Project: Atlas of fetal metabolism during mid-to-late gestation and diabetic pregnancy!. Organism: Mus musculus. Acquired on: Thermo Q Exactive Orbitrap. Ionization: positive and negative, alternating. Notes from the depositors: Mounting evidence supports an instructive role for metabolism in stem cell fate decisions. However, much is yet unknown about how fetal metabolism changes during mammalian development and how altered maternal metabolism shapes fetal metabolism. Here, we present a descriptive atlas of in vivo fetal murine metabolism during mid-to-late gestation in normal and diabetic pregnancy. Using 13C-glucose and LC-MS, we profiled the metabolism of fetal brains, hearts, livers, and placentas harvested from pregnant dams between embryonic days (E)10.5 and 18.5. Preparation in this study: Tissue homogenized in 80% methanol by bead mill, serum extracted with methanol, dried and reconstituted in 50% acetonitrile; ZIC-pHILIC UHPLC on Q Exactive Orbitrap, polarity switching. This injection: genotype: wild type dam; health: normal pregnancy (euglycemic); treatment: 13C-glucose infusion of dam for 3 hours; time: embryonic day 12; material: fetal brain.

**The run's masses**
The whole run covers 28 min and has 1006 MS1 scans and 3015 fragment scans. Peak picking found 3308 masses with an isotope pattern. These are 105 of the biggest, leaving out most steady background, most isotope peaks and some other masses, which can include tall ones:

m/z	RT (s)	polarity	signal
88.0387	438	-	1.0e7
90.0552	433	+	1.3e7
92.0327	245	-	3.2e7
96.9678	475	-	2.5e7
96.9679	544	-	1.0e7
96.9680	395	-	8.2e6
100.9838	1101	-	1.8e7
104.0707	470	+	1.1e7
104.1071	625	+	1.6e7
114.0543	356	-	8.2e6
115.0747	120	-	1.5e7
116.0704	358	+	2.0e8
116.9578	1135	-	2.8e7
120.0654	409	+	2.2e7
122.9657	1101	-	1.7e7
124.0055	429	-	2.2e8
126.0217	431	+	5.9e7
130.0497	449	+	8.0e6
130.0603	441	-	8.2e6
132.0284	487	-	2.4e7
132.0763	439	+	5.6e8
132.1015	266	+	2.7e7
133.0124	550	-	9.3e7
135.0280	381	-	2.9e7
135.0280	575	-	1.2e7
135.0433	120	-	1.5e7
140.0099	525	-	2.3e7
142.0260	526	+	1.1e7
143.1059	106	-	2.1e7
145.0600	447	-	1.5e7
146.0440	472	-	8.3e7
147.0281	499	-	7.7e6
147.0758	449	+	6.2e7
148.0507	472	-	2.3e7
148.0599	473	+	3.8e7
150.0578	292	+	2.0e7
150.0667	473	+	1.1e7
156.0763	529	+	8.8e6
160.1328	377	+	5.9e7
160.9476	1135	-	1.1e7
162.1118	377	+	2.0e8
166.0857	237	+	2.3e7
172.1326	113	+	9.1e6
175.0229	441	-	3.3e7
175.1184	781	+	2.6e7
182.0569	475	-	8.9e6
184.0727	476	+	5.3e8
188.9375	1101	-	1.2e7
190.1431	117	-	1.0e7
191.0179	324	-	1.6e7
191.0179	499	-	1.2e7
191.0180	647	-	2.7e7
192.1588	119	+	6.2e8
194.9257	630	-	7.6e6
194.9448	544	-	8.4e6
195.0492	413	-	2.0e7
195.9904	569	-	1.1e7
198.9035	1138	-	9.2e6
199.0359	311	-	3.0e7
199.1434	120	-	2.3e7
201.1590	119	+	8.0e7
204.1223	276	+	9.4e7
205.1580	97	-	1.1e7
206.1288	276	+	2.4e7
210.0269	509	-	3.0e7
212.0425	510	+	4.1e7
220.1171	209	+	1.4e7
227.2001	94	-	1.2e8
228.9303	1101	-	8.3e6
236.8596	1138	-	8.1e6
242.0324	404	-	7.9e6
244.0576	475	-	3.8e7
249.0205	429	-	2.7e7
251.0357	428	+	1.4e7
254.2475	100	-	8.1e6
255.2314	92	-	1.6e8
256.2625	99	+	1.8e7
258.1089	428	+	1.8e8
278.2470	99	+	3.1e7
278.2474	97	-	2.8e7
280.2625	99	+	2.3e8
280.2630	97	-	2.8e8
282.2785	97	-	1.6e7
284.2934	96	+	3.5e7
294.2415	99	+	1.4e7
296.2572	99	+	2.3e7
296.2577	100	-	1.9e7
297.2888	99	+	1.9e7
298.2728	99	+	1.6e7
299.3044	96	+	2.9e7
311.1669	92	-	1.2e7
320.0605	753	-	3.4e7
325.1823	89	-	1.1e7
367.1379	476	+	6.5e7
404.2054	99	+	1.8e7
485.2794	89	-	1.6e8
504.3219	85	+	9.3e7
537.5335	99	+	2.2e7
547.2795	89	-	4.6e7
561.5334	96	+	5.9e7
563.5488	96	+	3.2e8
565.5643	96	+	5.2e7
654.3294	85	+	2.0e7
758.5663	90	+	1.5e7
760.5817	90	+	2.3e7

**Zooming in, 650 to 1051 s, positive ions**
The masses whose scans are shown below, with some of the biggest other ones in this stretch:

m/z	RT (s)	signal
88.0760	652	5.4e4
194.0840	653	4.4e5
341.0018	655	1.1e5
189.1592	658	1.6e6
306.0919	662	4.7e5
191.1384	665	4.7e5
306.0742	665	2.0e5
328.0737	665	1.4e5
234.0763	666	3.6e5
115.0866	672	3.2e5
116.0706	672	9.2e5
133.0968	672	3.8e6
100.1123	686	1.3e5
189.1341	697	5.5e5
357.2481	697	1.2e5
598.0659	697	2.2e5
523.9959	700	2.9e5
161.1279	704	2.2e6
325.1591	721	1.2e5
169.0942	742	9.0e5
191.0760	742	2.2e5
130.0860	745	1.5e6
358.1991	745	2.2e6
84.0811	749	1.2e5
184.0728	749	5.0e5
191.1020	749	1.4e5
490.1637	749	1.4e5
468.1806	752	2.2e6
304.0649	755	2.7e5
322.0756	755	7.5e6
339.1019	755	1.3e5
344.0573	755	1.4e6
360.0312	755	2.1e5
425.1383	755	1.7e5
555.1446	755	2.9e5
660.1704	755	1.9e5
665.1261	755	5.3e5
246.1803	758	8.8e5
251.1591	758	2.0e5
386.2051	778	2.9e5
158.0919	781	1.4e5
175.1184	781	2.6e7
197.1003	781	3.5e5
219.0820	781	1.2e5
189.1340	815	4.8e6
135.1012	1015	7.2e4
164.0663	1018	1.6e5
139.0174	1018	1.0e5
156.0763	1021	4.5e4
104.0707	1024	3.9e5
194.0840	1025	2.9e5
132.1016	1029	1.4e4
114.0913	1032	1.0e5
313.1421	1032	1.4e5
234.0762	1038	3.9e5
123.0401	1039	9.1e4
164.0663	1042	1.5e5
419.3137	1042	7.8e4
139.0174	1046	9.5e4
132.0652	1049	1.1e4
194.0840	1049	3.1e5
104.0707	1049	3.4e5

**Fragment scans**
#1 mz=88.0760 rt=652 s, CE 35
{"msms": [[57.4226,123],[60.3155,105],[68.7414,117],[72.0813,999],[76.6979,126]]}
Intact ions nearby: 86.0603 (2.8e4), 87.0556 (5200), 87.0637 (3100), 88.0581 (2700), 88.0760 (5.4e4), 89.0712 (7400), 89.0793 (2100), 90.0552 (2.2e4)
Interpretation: Ion formula C4H10NO+; adduct and structure open. This scan alone may not settle the call.

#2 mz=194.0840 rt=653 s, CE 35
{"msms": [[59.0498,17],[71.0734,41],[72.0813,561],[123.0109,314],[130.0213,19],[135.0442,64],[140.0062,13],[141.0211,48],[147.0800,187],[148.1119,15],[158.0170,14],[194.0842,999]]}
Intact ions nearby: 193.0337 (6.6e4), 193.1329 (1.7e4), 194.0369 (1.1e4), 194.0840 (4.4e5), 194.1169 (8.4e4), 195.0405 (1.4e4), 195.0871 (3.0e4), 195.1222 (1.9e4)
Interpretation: Tentative composition C7H16NO3S+.
Assigned peaks:
  194.0842 C7H16NO3S+ precursor
  123.0109 C3H7O3S+ (loss of C4H9N)
  72.0813 C4H10N+

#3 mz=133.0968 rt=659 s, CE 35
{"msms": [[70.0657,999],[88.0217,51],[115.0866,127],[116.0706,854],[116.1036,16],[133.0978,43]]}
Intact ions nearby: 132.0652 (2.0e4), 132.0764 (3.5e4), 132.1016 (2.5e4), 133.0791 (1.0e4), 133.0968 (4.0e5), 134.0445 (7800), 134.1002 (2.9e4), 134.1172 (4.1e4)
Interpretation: [M+H]+ of C5H12N2O2, probably Ornithine, NCCCC(N)C(=O)O. Class: Carboxylic acids and derivatives.
Assigned peaks:
  133.0978 C5H13N2O2+ precursor
  116.0706 C5H10NO2+ (loss of NH3)
  115.0866 C5H11N2O+ (loss of H2O)
  70.0657 C4H8N+ (loss of CH5NO2)
Ranked candidates for C5H12N2O2 [M+H]+:
  Ornithine, NCCCC(N)C(=O)O (0.83)
  not listed (0.17)

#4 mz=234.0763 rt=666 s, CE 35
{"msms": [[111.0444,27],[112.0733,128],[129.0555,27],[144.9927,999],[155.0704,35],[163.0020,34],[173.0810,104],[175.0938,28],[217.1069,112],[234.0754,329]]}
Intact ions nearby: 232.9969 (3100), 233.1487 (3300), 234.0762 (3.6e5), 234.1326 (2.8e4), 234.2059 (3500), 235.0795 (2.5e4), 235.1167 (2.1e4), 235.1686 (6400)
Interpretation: Tentatively C[N+](C)(CCO)CCCS(=O)(=O)[O-] (C7H17NO4S, [M+Na]+).
Assigned peaks:
  234.0754 C7H17NNaO4S+ precursor
  144.9927 C3H6NaO3S+ (loss of C4H11NO)
  112.0733 C4H11NNaO+
Ranked candidates for C7H17NO4S [M+Na]+:
  C[N+](C)(CCO)CCCS(=O)(=O)[O-] (0.59)
  not listed (0.41)

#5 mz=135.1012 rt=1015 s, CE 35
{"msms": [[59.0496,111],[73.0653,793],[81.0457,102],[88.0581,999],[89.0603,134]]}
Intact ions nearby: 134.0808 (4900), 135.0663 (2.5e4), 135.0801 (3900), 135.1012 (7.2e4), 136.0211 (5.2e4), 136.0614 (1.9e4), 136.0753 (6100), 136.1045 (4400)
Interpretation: Likely formula C6H14O3 ([M+H]+, ion C6H15O3+).

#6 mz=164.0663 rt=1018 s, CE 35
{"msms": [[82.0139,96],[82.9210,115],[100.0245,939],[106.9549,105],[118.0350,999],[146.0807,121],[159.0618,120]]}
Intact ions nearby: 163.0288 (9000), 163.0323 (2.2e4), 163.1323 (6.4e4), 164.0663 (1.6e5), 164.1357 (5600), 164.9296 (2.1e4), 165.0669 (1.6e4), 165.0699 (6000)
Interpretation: Reads as magnesium adduct ion (MgC6H10N3O+).

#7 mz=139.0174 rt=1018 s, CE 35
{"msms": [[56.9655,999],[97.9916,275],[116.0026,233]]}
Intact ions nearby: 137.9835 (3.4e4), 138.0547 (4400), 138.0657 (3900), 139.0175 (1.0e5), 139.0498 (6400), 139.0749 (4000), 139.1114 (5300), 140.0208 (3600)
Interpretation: Likely inorganic or metal-containing ion. This scan alone may not settle the call.

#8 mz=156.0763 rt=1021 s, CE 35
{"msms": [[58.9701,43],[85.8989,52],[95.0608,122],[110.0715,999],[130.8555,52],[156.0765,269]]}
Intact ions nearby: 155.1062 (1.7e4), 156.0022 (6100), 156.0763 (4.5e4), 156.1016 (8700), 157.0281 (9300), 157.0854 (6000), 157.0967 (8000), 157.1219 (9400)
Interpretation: Likely formula C6H9N3O2 ([M+H]+, ion C6H10N3O2+).
Assigned peaks:
  156.0765 C6H10N3O2+ precursor
  110.0715 C5H8N3+ (loss of CH2O2)
  95.0608 C5H7N2+ (loss of CH3NO2)
Ranked candidates for C6H9N3O2 [M+H]+:
  histidine, NC(Cc1c[nH]cn1)C(=O)O (0.38)
  Cc1ncc(N)n1CC(=O)O (in silico) (0.05)
  3-Imidazolyl-alanine, NC(Cc1ncc[nH]1)C(=O)O (0.03)
  not listed (0.54)

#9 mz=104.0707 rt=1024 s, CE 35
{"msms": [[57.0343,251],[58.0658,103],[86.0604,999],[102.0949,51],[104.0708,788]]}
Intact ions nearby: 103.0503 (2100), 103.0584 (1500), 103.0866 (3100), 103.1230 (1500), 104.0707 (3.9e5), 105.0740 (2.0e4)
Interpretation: Tentatively 3-aminoisobutanoic acid, CC(CN)C(=O)O (C4H9NO2, [M+H]+).
Assigned peaks:
  104.0708 C4H10NO2+ precursor
  86.0604 C4H8NO+ (loss of H2O)
  58.0658 C3H8N+ (loss of CH2O2)
  57.0343 C3H5O+ (loss of CH5NO)
Ranked candidates for C4H9NO2 [M+H]+:
  3-aminoisobutanoic acid, CC(CN)C(=O)O (0.62)
  not listed (0.38)

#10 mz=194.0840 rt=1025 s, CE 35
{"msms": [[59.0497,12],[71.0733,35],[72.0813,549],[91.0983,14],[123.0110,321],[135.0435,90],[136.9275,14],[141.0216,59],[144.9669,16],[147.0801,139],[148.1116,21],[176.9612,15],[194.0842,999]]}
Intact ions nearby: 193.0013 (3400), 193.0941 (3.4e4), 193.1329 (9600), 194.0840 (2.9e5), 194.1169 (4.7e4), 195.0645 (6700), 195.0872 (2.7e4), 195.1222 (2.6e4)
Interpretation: Tentative composition C7H16NO3S+.
Assigned peaks:
  194.0842 C7H16NO3S+ precursor
  123.0110 C3H7O3S+ (loss of C4H9N)
  72.0813 C4H10N+

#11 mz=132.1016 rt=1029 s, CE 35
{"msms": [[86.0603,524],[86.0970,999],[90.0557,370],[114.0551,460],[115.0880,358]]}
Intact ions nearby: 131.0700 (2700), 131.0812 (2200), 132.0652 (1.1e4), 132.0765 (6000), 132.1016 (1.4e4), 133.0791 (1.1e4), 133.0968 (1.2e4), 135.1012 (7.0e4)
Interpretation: Likely formula C6H13NO2 ([M+H]+, ion C6H14NO2+). The spectrum may be mixed.
Assigned peaks:
  90.0557 C3H8NO2+ (loss of C3H6)
  86.0970 C5H12N+ (loss of CH2O2)
  86.0603 C4H8NO+ (loss of C2H6O)
Ranked candidates for C6H13NO2 [M+H]+:
  2-(propylamino)propanoic acid, CCCNC(C)C(=O)O (0.11)
  Isoleucine, CCC(C)C(N)C(=O)O (0.04)
  not listed (0.85)

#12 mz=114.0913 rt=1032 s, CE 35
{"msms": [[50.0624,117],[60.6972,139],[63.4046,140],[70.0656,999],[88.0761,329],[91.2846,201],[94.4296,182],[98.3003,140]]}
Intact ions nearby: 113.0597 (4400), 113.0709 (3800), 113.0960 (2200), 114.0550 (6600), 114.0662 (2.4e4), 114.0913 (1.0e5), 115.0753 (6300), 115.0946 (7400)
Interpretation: Ion formula C6H12NO+; adduct and structure open.
Assigned peaks:
  88.0761 C4H10NO+ (loss of C2H2)
  70.0656 C4H8N+ (loss of C2H4O)
Ranked candidates for C6H11NO [M+H]+:
  2,4,5-trimethyl-2,5-dihydro-1,3-oxazole, CC1=NC(C)OC1C (0.16)
  not listed (0.84)

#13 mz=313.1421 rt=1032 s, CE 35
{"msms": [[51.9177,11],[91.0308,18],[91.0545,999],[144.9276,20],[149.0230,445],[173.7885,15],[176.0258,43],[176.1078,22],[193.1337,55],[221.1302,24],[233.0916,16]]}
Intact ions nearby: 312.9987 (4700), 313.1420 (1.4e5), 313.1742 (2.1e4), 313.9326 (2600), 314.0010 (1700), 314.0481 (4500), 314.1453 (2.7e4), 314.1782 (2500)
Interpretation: Likely Benzyl butyl phthalate, CCCCOC(=O)c1ccccc1C(=O)OCc1ccccc1 or a close isomer (C19H20O4, [M+H]+).
Assigned peaks:
  149.0230 C8H5O3+
  91.0545 C7H7+

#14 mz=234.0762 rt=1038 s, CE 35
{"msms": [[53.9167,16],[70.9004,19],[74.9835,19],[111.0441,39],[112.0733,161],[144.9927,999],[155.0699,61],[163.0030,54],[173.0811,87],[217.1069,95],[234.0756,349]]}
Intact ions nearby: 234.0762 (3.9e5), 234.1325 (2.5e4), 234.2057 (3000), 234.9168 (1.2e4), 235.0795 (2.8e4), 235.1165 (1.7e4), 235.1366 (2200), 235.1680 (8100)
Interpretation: Tentatively C[N+](C)(CCO)CCCS(=O)(=O)[O-] (C7H17NO4S, [M+Na]+).
Assigned peaks:
  234.0756 C7H17NNaO4S+ precursor
  163.0030 C3H8NaO4S+ (loss of C4H9N)
  144.9927 C3H6NaO3S+ (loss of C4H11NO)
  112.0733 C4H11NNaO+
Ranked candidates for C7H17NO4S [M+Na]+:
  C[N+](C)(CCO)CCCS(=O)(=O)[O-] (0.59)
  not listed (0.41)

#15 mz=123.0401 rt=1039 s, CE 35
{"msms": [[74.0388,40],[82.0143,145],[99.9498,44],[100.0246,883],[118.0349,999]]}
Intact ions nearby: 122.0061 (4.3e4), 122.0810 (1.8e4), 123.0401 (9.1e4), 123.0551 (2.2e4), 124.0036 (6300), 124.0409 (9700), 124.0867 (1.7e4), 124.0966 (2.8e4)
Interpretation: Reads as magnesium adduct ion (MgC4H7N2O+).

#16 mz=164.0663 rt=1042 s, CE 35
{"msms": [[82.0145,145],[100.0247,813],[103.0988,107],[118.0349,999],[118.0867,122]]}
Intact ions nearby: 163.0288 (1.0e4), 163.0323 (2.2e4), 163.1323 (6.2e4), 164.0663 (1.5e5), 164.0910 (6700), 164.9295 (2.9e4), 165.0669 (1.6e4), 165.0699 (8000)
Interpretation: Reads as magnesium adduct ion (MgC6H10N3O+).

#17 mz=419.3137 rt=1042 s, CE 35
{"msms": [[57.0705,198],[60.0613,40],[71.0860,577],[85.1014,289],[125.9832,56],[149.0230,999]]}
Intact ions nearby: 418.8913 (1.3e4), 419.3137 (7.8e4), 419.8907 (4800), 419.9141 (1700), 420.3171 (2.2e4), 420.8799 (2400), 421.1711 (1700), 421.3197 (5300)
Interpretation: Tentative formulas, best first: C26H43O4+, score 0.87. Under C26H43O4+: fragments: 149.0230 C8H5O3+, 85.1014 C6H13+, 71.0860 C5H11+, 57.0705 C4H9+. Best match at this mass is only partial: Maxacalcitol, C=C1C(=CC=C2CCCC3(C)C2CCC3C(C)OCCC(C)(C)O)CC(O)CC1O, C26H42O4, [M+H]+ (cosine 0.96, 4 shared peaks).

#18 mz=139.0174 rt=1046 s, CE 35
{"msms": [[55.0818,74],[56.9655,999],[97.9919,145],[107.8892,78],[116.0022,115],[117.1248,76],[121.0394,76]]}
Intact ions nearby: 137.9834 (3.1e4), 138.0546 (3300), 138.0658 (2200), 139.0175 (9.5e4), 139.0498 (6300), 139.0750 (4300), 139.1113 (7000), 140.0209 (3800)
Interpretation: Reads as calcium adduct ion (CaC4H7N2O+).

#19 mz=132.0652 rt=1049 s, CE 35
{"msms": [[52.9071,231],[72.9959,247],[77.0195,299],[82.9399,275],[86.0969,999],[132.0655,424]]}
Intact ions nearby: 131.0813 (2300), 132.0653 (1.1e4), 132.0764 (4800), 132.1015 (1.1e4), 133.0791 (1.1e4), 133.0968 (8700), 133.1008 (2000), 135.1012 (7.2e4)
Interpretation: Tentative composition C5H10NO3+. Much of the strong signal is not assigned to this ion. The spectrum may be mixed.

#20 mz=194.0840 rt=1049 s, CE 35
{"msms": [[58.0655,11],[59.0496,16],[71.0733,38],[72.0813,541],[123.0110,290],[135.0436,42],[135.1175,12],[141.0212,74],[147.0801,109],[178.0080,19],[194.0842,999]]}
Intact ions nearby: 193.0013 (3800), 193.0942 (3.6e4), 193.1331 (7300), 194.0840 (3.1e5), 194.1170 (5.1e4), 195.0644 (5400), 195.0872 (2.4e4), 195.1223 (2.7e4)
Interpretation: Tentative composition C7H16NO3S+.
Assigned peaks:
  194.0842 C7H16NO3S+ precursor
  123.0110 C3H7O3S+ (loss of C4H9N)
  72.0813 C4H10N+

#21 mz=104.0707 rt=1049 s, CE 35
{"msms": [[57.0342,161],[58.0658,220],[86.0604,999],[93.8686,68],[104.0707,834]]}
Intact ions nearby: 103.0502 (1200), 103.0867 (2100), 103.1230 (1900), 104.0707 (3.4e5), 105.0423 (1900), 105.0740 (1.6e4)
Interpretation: Tentatively 3-aminoisobutanoic acid, CC(CN)C(=O)O (C4H9NO2, [M+H]+).
Assigned peaks:
  104.0707 C4H10NO2+ precursor
  86.0604 C4H8NO+ (loss of H2O)
  58.0658 C3H8N+ (loss of CH2O2)
  57.0342 C3H5O+ (loss of CH5NO)
Ranked candidates for C4H9NO2 [M+H]+:
  3-aminoisobutanoic acid, CC(CN)C(=O)O (0.62)
  not listed (0.38)

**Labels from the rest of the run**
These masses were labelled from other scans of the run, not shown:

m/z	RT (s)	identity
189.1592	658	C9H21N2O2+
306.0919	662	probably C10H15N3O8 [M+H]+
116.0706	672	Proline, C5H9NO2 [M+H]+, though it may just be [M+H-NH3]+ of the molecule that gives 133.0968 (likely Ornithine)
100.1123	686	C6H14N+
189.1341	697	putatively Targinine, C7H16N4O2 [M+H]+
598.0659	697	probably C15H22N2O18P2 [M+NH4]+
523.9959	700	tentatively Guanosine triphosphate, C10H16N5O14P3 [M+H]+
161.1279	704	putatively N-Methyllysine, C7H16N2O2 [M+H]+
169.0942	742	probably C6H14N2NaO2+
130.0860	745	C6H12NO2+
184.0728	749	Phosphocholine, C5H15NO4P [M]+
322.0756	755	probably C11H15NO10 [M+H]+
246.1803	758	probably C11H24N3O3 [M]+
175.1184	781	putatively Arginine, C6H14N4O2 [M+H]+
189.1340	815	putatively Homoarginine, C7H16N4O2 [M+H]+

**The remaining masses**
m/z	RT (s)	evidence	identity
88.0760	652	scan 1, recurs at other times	probably C4H10NO+ (perhaps background, or a peak's tail)
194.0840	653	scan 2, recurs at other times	tentatively C7H16NO3S+ (perhaps background, or a peak's tail)
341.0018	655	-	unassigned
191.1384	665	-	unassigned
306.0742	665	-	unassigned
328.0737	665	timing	probably [M+Na]+ of the molecule that gives 306.0919 (C10H15N3O8)
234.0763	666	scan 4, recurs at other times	tentatively C[N+](C)(CCO)CCCS(=O)(=O)[O-], C7H17NO4S [M+Na]+, usually a lab contaminant (perhaps background, or a peak's tail)
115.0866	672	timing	probably [M+H-H2O]+ of the molecule that gives 133.0968 (likely Ornithine)
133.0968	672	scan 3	likely Ornithine, C5H12N2O2 [M+H]+
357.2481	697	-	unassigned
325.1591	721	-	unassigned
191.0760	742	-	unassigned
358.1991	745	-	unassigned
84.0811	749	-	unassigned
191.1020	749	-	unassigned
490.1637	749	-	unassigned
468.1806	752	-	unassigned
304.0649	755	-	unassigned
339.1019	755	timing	probably [M+NH4]+ of the molecule that gives 322.0756 (C11H15NO10)
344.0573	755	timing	probably [M+Na]+ of the molecule that gives 322.0756 (C11H15NO10)
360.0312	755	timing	probably [M+K]+ of the molecule that gives 322.0756 (C11H15NO10)
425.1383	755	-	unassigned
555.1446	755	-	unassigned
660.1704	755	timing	probably [2M+NH4]+ of the molecule that gives 322.0756 (C11H15NO10)
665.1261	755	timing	probably [2M+Na]+ of the molecule that gives 322.0756 (C11H15NO10)
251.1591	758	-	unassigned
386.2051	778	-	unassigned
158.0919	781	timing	probably [M+H-NH3]+ of the molecule that gives 175.1184 (putatively Arginine)
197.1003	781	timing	probably [M+Na]+ of the molecule that gives 175.1184 (putatively Arginine)
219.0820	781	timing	probably [M+2Na-H]+ of the molecule that gives 175.1184 (putatively Arginine)
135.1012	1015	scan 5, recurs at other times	probably C6H14O3 [M+H]+ (perhaps background, or a peak's tail)
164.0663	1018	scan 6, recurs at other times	probably a magnesium adduct ion (perhaps background, or a peak's tail)
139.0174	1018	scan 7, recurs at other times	probably an inorganic or metal-containing ion (perhaps background, or a peak's tail)
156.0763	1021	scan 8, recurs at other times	probably C6H9N3O2 [M+H]+ (perhaps background, or a peak's tail)
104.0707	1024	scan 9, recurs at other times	tentatively 3-aminoisobutanoic acid, C4H9NO2 [M+H]+ (perhaps background, or a peak's tail)
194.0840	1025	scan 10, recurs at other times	tentatively C7H16NO3S+ (perhaps background, or a peak's tail)
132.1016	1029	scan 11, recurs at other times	probably C6H13NO2 [M+H]+ (the spectrum may be mixed) (perhaps background, or a peak's tail)
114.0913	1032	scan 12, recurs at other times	C6H12NO+ (perhaps background, or a peak's tail)
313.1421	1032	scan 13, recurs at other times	likely Benzyl butyl phthalate or an isomer, C19H20O4 [M+H]+, usually a lab contaminant (perhaps background, or a peak's tail)
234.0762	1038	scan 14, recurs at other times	tentatively C[N+](C)(CCO)CCCS(=O)(=O)[O-], C7H17NO4S [M+Na]+, usually a lab contaminant (perhaps background, or a peak's tail)
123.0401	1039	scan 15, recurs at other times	probably a magnesium adduct ion (perhaps background, or a peak's tail)
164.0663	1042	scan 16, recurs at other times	probably a magnesium adduct ion (perhaps background, or a peak's tail)
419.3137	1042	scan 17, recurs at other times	unassigned (perhaps background, or a peak's tail)
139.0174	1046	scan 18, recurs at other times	probably a calcium adduct ion (perhaps background, or a peak's tail)
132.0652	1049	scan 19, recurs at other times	tentatively C5H10NO3+ (the spectrum may be mixed) (perhaps background, or a peak's tail)
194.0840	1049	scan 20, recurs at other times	tentatively C7H16NO3S+ (perhaps background, or a peak's tail)
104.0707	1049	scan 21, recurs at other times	tentatively 3-aminoisobutanoic acid, C4H9NO2 [M+H]+ (perhaps background, or a peak's tail)

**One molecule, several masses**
- At 662 s, 2 masses probably come from one molecule, C10H15N3O8: 306.0919 [M+H]+ and 328.0737 [M+Na]+.
- At 672 s, 2 masses probably come from one molecule, likely Ornithine (C5H12N2O2): 133.0968 [M+H]+ and 115.0866 [M+H-H2O]+.
- At 755 s, 6 masses probably come from one molecule, C11H15NO10: 322.0756 [M+H]+, 344.0573 [M+Na]+, 339.1019 [M+NH4]+, 360.0312 [M+K]+, 665.1261 [2M+Na]+ and 660.1704 [2M+NH4]+.
- At 781 s, 4 masses probably come from one molecule, putatively Arginine (C6H14N4O2): 175.1184 [M+H]+, 197.1003 [M+Na]+, 219.0820 [M+2Na-H]+ and 158.0919 [M+H-NH3]+.